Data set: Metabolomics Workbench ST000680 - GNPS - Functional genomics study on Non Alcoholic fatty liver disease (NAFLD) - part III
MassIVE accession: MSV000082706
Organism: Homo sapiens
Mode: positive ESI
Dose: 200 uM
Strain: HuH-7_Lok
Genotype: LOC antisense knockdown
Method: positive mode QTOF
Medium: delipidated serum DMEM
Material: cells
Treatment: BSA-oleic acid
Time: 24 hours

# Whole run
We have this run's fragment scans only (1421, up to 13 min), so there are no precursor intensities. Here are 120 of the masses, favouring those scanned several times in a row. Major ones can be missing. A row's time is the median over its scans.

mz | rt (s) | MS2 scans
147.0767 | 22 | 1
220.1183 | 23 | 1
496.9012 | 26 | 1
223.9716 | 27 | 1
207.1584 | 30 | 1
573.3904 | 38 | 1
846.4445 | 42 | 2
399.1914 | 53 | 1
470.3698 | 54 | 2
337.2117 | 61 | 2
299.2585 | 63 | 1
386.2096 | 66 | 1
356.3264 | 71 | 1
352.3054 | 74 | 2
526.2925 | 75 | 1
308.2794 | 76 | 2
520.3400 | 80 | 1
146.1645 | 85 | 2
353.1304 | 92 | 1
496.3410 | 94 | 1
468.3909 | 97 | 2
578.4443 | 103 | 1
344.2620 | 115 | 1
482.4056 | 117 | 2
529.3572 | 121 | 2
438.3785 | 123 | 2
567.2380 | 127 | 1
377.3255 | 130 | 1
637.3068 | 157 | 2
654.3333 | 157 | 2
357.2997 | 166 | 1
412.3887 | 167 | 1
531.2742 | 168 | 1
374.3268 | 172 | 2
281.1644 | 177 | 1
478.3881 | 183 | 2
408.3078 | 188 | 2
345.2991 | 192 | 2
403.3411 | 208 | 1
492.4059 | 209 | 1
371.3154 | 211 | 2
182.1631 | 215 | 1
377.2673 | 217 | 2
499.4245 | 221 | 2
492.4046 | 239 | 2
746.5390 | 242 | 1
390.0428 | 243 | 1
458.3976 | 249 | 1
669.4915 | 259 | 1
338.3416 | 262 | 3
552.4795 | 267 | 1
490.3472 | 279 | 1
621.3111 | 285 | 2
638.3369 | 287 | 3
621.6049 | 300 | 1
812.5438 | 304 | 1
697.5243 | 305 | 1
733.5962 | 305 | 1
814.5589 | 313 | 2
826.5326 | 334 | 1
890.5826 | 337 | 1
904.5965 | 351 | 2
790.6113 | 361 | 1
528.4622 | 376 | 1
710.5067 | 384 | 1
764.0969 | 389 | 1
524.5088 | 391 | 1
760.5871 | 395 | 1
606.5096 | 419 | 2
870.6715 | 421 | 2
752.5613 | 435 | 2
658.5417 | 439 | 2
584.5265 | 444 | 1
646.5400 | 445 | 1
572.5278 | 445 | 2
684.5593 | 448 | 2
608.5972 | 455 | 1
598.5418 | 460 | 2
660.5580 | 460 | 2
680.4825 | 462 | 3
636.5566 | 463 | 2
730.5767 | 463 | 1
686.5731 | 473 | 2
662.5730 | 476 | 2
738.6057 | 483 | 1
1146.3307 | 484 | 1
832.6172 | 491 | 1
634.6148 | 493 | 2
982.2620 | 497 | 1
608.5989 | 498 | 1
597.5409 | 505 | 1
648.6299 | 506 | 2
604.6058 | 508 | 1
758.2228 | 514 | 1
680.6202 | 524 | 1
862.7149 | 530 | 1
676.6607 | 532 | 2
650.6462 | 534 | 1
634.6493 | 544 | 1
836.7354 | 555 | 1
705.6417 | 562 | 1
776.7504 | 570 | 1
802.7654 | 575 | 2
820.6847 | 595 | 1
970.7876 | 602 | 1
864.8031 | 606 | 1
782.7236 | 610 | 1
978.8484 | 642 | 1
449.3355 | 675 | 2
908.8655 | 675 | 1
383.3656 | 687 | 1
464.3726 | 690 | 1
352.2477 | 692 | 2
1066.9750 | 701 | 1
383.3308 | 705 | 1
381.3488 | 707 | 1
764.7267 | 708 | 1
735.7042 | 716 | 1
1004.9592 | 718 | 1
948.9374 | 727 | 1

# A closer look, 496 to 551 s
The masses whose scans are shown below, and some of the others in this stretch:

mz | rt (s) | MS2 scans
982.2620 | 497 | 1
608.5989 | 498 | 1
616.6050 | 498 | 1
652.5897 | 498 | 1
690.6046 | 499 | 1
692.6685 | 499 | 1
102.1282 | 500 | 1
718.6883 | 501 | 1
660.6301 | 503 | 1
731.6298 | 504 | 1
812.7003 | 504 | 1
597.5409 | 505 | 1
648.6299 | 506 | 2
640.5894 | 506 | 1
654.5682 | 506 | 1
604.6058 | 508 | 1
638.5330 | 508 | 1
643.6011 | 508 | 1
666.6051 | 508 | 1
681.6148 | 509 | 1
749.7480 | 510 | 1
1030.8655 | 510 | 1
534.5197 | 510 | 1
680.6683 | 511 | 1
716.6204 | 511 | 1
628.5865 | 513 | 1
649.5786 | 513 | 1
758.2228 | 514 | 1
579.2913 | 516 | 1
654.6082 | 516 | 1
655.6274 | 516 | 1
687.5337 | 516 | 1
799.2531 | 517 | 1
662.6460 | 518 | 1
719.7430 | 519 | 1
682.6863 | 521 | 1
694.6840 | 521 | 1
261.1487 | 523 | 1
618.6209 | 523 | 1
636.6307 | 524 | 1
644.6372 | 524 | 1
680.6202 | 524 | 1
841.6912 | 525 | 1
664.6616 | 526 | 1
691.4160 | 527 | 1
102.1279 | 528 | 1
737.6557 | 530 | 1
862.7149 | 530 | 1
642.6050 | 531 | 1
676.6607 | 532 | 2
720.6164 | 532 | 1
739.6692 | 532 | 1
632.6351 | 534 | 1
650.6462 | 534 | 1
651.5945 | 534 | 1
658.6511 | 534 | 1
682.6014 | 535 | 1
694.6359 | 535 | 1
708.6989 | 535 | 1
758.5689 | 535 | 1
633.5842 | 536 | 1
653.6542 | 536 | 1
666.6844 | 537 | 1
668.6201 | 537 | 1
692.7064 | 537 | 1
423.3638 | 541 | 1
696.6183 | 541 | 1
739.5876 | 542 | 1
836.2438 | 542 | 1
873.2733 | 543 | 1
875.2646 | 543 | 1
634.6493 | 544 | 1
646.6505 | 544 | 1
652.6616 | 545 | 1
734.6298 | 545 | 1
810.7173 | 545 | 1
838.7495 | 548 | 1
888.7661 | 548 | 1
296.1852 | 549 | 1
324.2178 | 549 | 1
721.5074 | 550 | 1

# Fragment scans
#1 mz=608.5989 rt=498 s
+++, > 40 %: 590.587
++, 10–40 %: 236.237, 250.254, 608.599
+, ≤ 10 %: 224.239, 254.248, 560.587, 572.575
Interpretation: A weak lead: Cer 39:1;O2, C39H77NO3, [M+H]+.
Annotated peaks:
- 236.237: C16H30N+
- 250.254: C17H32N+
- 254.248: C16H32NO+
- 572.575: C39H74NO+ (2 H2O lost)
- 590.587: C39H76NO2+ (H2O lost)
- 608.599: C39H78NO3+ (precursor)

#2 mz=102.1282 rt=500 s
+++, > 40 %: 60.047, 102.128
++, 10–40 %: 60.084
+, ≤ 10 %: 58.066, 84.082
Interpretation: Tentative composition C6H16N+.

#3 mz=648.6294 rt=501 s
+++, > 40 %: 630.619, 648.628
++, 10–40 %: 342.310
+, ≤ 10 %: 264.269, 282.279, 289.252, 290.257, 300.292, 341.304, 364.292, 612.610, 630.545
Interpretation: A weak lead: Cer 42:2;O2, C42H81NO3, [M+H]+.
Annotated peaks:
- 264.269: C18H34N+
- 282.279: C18H36NO+
- 289.252: C20H33O+
- 341.304: C21H41O3+
- 612.610: C42H78NO+ (2 H2O lost)
- 630.619: C42H80NO2+ (H2O lost)
- 648.628: C42H82NO3+ (precursor)

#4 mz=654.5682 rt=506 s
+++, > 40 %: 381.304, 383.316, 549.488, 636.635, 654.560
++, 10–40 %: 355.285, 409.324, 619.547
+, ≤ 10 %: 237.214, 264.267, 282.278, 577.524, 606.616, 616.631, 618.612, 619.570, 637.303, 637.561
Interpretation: The ion is C39H76NO6+. This scan alone may not settle the call.

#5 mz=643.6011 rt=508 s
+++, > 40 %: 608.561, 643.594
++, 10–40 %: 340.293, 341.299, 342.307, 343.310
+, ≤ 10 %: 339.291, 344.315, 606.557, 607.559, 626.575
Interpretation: Tentative composition C38H79N2O5+.
Annotated peaks:
- 343.310: C23H39N2+
- 608.561: C38H74NO4+ (H2O + NH3 lost)
- 626.575: C38H76NO5+ (NH3 lost)
- 643.594: C38H79N2O5+ (precursor)

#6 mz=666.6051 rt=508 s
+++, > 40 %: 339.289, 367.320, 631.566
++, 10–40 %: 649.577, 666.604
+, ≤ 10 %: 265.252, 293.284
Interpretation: The fragments point to diacylglycerol: DG 18:1_20:1, C41H76O5, [M+NH4]+. Double-bond positions are not determined.
Annotated peaks:
- 339.289: C21H39O3+
- 367.320: C23H43O3+
- 631.566: C41H75O4+ (H2O + NH3 lost)
- 649.577: C41H77O5+ (NH3 lost)
- 666.604: C41H80NO5+ (precursor)

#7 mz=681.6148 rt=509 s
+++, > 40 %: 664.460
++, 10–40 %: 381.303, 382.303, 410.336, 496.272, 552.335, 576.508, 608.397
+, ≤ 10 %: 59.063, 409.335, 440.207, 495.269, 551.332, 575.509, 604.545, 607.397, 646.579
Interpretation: The ion is C41H81N2O5+. This ion alone may not settle the call.

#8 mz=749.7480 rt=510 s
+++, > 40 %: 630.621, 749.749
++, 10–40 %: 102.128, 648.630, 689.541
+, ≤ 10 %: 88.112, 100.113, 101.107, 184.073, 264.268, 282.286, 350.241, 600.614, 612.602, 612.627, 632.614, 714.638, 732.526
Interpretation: By mass alone: 102.128 C6H16N+, 101.107 C5H13N2+. Ranked ion formulas (unconfirmed): C48H97N2O3+, score 0.10. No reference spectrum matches.

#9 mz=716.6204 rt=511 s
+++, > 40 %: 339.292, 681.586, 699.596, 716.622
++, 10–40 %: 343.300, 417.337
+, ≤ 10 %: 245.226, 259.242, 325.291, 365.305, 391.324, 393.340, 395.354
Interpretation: The ion is C45H82NO5+. Class: Glycerolipids.
Annotated peaks:
- 339.292: C24H37N+•
- 343.300: C24H39O+
- 417.337: C27H45O3+
- 699.596: C45H79O5+ (NH3 lost)
- 716.622: C45H82NO5+ (precursor)

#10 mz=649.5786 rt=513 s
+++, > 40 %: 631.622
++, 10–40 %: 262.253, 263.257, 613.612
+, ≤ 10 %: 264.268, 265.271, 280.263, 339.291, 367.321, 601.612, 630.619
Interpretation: Elutes with scan 6, and the two masses fit one molecule, C41H76O5, as [M+NH4]+ there and [M+H]+ here. So this ion is probably C41H77O5+.

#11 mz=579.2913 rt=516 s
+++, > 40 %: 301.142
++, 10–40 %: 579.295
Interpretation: Tentative composition C32H44NaO8+. This scan alone may not settle the call.

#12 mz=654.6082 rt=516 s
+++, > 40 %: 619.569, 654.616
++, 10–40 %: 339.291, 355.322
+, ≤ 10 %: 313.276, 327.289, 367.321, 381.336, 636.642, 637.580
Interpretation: Precursor loses H2O + NH3 to 619.569. Ranked ion formulas (unconfirmed): C40H80NO5+, score 0.48. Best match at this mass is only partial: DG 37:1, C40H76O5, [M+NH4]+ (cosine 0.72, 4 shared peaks).

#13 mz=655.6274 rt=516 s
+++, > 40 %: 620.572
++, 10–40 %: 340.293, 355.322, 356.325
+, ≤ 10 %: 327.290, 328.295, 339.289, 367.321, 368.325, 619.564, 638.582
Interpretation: Ranked ion formulas (unconfirmed): C41H83O5+, score 0.32. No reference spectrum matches.

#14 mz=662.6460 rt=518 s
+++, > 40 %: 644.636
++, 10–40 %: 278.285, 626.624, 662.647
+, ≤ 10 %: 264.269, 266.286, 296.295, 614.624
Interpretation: A weak lead: Cer 43:2;O2, C43H83NO3, [M+H]+.
Annotated peaks:
- 264.269: C18H34N+
- 278.285: C19H36N+
- 296.295: C19H38NO+
- 626.624: C43H80NO+ (2 H2O lost)
- 644.636: C43H82NO2+ (H2O lost)
- 662.647: C43H84NO3+ (precursor)

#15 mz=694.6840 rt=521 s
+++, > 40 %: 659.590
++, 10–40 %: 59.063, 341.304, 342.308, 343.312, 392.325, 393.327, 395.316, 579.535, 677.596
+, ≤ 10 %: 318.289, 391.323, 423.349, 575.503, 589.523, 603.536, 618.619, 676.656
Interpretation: Reads as inorganic or metal-containing ion. This scan alone may not settle the call.

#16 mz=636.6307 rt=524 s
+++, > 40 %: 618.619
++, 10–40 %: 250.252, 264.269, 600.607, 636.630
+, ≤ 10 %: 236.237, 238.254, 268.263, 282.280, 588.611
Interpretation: A weak lead: Cer 41:1;O2, C41H81NO3, [M+H]+.
Annotated peaks:
- 250.252: C17H32N+
- 264.269: C18H34N+
- 268.263: C17H34NO+
- 600.607: C41H78NO+ (2 H2O lost)
- 618.619: C41H80NO2+ (H2O lost)
- 636.630: C41H82NO3+ (precursor)

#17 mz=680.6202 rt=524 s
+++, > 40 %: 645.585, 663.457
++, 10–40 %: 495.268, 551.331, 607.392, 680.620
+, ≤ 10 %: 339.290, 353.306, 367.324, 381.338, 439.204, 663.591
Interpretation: Tentative composition C42H82NO5+. Much of the strong signal is not assigned to this ion.

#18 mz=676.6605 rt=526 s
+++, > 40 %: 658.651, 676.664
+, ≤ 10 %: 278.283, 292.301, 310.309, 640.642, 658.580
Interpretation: A weak lead: Cer 44:2;O2, C44H85NO3, [M+H]+.
Annotated peaks:
- 292.301: C20H38N+
- 310.309: C20H40NO+
- 640.642: C44H82NO+ (2 H2O lost)
- 658.651: C44H84NO2+ (H2O lost)
- 676.664: C44H86NO3+ (precursor)

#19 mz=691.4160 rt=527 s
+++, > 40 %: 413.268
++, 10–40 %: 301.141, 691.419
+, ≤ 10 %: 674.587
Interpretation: Tentative composition C40H60NaO8+. This scan alone may not settle the call.

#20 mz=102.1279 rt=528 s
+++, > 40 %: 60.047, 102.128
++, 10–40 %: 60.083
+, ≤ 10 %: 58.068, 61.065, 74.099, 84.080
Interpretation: Tentative composition C6H16N+.

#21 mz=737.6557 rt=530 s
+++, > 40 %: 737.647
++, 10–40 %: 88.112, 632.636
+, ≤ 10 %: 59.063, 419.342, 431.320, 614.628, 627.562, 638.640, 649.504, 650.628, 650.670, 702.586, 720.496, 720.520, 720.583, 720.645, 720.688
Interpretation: By mass alone: 88.112 C5H14N+. No confident formula. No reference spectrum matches.

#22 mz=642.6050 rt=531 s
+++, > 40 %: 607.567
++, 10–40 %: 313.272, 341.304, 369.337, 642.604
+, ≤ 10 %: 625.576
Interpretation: Ion C39H80NO5+, likely [M+NH4]+ of C39H76O5; structure open. Class: Glycerolipids. This scan alone may not settle the call.
Annotated peaks:
- 313.272: C19H37O3+
- 341.304: C21H41O3+
- 369.337: C23H45O3+
- 607.567: C39H75O4+ (H2O + NH3 lost)
- 642.604: C39H80NO5+ (precursor)

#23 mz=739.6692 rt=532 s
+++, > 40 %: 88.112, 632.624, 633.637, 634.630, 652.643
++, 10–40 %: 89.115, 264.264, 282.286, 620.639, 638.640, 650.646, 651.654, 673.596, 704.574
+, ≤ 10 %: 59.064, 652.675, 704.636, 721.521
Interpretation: By mass alone: 88.112 C5H14N+. No confident formula. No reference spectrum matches.

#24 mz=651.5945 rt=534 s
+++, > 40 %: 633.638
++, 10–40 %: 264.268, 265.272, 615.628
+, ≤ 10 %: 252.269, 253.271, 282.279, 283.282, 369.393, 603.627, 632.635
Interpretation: Tentative composition C41H79O5+. This ion alone may not settle the call. Much of the strong signal is not assigned to this ion.

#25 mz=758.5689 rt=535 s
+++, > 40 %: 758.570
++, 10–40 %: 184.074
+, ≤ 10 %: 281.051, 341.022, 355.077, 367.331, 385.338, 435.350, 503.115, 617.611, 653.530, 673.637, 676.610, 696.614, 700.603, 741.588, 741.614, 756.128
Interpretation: phosphatidylcholine; PC 34:2; C42H80NO8P; [M+H]+. Sum composition; the individual chains are not resolved.
Annotated peaks:
- 184.074: C5H15NO4P+
- 758.570: C42H81NO8P+ (precursor)

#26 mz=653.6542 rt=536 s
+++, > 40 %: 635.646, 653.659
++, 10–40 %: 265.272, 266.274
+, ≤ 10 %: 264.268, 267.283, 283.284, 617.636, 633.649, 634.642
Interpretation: Ranked ion formulas (unconfirmed): C41H85N2O3+, score 0.91. If right, neutral C41H84N2O3, [M+H]+. If C41H85N2O3+: peaks explained: 635.646 C41H83N2O2+, 617.636 C41H81N2O+, 264.268 C18H34N+. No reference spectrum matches.

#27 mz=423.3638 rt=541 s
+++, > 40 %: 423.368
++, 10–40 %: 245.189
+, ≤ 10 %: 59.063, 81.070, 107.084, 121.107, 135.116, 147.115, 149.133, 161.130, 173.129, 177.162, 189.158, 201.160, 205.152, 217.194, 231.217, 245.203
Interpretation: By mass alone: 149.133 C11H17+, 135.116 C10H15+, 81.070 C6H9+. No confident formula. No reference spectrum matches.

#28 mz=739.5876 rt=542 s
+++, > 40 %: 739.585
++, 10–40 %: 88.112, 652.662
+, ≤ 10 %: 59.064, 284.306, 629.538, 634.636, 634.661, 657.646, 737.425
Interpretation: The ion is C45H80NaO6+. This ion alone may not settle the call.

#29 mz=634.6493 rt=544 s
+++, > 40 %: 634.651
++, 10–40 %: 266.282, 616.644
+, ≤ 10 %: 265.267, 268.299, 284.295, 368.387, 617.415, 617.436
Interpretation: The ion is C42H84NO2+.

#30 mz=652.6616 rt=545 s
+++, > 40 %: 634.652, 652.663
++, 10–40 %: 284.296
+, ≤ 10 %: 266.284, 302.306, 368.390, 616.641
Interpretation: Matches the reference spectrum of Cer 42:0;O2: C42H85NO3, ion [M+H]+. Only the total of carbons and double bonds is known.
Annotated peaks:
- 266.284: C18H36N+
- 284.296: C18H38NO+
- 302.306: C18H40NO2+
- 368.390: C24H50NO+
- 616.641: C42H82NO+ (2 H2O lost)
- 634.652: C42H84NO2+ (H2O lost)
- 652.663: C42H86NO3+ (precursor)

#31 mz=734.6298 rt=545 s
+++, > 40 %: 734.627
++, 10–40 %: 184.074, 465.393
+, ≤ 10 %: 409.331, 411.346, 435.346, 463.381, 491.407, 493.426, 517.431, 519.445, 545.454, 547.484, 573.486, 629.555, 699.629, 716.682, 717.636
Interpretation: [M+NH4]+ of TG 42:3, C45H80O6 (rule-based lipid annotation).
Annotated peaks:
- 409.331: C25H45O4+
- 411.346: C25H47O4+
- 435.346: C27H47O4+
- 463.381: C29H51O4+
- 465.393: C29H53O4+
- 491.407: C31H55O4+
- 493.426: C31H57O4+
- 545.454: C35H61O4+
- 573.486: C37H65O4+
- 734.627: C45H84NO6+ (precursor)

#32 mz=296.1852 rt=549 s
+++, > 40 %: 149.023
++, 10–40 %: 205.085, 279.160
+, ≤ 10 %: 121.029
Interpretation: Likely Dibutyl phthalate, CCCCOC(=O)c1ccccc1C(=O)OCCCC or a close isomer (C16H22O4, [M+NH4]+). Class: Benzene and substituted derivatives.
Ranked candidates for C16H22O4 [M+NH4]+:
- Dibutyl phthalate, CCCCOC(=O)c1ccccc1C(=O)OCCCC 0.45
- Diisobutyl phthalate, CC(C)COC(=O)c1ccccc1C(=O)OCC(C)C 0.03
- not listed 0.52
Annotated peaks:
- 149.023: C8H5O3+
- 279.160: C16H23O4+ (NH3 lost)

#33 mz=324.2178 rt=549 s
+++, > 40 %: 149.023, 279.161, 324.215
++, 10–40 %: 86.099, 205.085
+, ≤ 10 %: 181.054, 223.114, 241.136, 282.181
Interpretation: Tentative composition C18H30NO4+. This spectrum alone may not be enough to confirm it.
Ranked candidates for C18H26O4 [M+NH4]+:
- Dipentyl phthalate, CCCCCOC(=O)c1ccccc1C(=O)OCCCCC 0.28
- not listed 0.72
Annotated peaks:
- 149.023: C8H5O3+
- 279.161: C16H23O4+ (C2H7N lost)
- 324.215: C18H30NO4+ (precursor)

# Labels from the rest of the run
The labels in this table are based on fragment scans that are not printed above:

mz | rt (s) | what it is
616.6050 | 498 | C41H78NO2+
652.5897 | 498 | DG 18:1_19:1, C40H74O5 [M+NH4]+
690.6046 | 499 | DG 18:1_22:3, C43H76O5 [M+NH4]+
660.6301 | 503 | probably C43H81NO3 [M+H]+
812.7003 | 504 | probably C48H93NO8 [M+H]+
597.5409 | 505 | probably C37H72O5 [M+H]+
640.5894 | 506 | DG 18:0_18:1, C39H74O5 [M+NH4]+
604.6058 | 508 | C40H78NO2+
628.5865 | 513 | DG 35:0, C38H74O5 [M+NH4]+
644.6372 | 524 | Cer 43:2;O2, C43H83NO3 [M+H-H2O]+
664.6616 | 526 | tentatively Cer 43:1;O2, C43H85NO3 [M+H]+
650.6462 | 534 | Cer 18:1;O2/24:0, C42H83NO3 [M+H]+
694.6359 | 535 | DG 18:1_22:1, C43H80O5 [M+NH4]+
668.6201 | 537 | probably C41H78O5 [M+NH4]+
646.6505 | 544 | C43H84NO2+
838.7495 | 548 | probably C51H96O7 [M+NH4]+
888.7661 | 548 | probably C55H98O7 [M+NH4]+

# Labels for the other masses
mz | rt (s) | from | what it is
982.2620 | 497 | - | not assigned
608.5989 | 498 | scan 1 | tentatively Cer 39:1;O2, C39H77NO3 [M+H]+
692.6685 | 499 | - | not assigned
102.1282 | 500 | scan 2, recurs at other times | tentatively C6H16N+ (perhaps background, or a peak's tail)
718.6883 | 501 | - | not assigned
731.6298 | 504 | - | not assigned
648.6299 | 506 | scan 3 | tentatively Cer 42:2;O2, C42H81NO3 [M+H]+
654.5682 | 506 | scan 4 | probably C39H76NO6+
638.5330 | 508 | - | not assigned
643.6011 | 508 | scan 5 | tentatively C38H79N2O5+
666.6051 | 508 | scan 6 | DG 18:1_20:1, C41H76O5 [M+NH4]+
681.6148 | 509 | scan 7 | probably C41H81N2O5+
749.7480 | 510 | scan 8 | not assigned
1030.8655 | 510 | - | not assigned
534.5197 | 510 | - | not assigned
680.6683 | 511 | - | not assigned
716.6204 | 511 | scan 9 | C45H82NO5+
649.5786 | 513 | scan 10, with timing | probably [M+H]+ of the molecule that gives 666.6051 (DG 18:1_20:1)
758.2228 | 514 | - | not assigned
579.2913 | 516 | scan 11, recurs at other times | tentatively C32H44NaO8+ (perhaps background, or a peak's tail)
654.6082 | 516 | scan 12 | not assigned
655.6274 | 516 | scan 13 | not assigned
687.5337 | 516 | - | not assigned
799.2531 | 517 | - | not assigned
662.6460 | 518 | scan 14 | tentatively Cer 43:2;O2, C43H83NO3 [M+H]+
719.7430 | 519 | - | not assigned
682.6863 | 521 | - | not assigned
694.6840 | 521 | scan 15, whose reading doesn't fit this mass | not assigned
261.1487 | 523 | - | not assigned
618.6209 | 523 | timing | probably [M+H-H2O]+ of the molecule that gives 636.6307 (tentatively Cer 41:1;O2)
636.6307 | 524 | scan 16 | tentatively Cer 41:1;O2, C41H81NO3 [M+H]+
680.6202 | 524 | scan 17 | tentatively C42H82NO5+ (the spectrum may be mixed)
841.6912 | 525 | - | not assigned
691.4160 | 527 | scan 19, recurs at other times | tentatively C40H60NaO8+ (perhaps background, or a peak's tail)
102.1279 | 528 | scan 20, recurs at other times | tentatively C6H16N+ (perhaps background, or a peak's tail)
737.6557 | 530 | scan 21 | not assigned
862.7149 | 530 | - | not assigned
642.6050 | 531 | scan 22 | probably C39H76O5 [M+NH4]+
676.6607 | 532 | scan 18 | tentatively Cer 44:2;O2, C44H85NO3 [M+H]+
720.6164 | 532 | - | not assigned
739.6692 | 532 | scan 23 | not assigned
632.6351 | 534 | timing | probably [M+H-H2O]+ of the molecule that gives 650.6462 (Cer 18:1;O2/24:0)
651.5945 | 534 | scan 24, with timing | probably [M+H]+ of the molecule that gives 668.6201 (C41H78O5)
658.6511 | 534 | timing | probably [M+H-H2O]+ of the molecule that gives 676.6607 (tentatively Cer 44:2;O2)
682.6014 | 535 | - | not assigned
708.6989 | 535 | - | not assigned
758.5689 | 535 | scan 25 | PC 34:2, C42H80NO8P [M+H]+
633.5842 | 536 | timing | probably [M+H-H2O]+ of the molecule that gives 668.6201 (C41H78O5)
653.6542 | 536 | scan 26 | not assigned
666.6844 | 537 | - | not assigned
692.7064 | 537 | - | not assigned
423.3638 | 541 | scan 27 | not assigned
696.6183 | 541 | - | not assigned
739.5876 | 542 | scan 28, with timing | probably [M+Na]+ of the molecule that gives 734.6298 (TG 42:3)
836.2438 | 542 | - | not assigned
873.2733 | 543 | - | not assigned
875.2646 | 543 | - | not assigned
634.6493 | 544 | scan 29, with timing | probably [M+H-H2O]+ of the molecule that gives 652.6616 (putatively Cer 42:0;O2)
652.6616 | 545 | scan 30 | putatively Cer 42:0;O2, C42H85NO3 [M+H]+
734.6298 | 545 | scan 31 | TG 42:3, C45H80O6 [M+NH4]+
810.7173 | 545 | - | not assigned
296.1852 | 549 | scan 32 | likely Dibutyl phthalate or an isomer, C16H22O4 [M+NH4]+, usually a lab contaminant
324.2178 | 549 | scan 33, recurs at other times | tentatively C18H30NO4+ (perhaps background, or a peak's tail)
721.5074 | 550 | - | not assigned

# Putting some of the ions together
- At 508 s, 2 masses probably come from one molecule, DG 18:1_20:1 (C41H76O5): 666.6051 [M+NH4]+ and 649.5786 [M+H]+.
- At 524 s, 2 masses probably come from one molecule, tentatively Cer 41:1;O2 (C41H81NO3): 636.6307 [M+H]+ and 618.6209 [M+H-H2O]+.
- At 532 s, 2 masses probably come from one molecule, tentatively Cer 44:2;O2 (C44H85NO3): 676.6607 [M+H]+ and 658.6511 [M+H-H2O]+.
- At 534 s, 2 masses probably come from one molecule, Cer 18:1;O2/24:0 (C42H83NO3): 650.6462 [M+H]+ and 632.6351 [M+H-H2O]+.
- At 537 s, 3 masses probably come from one molecule, C41H78O5: 668.6201 [M+NH4]+, 651.5945 [M+H]+ and 633.5842 [M+H-H2O]+.
- At 545 s, 2 masses probably come from one molecule, putatively Cer 42:0;O2 (C42H85NO3): 652.6616 [M+H]+ and 634.6493 [M+H-H2O]+.
- At 545 s, 2 masses probably come from one molecule, TG 42:3 (C45H80O6): 734.6298 [M+NH4]+ and 739.5876 [M+Na]+.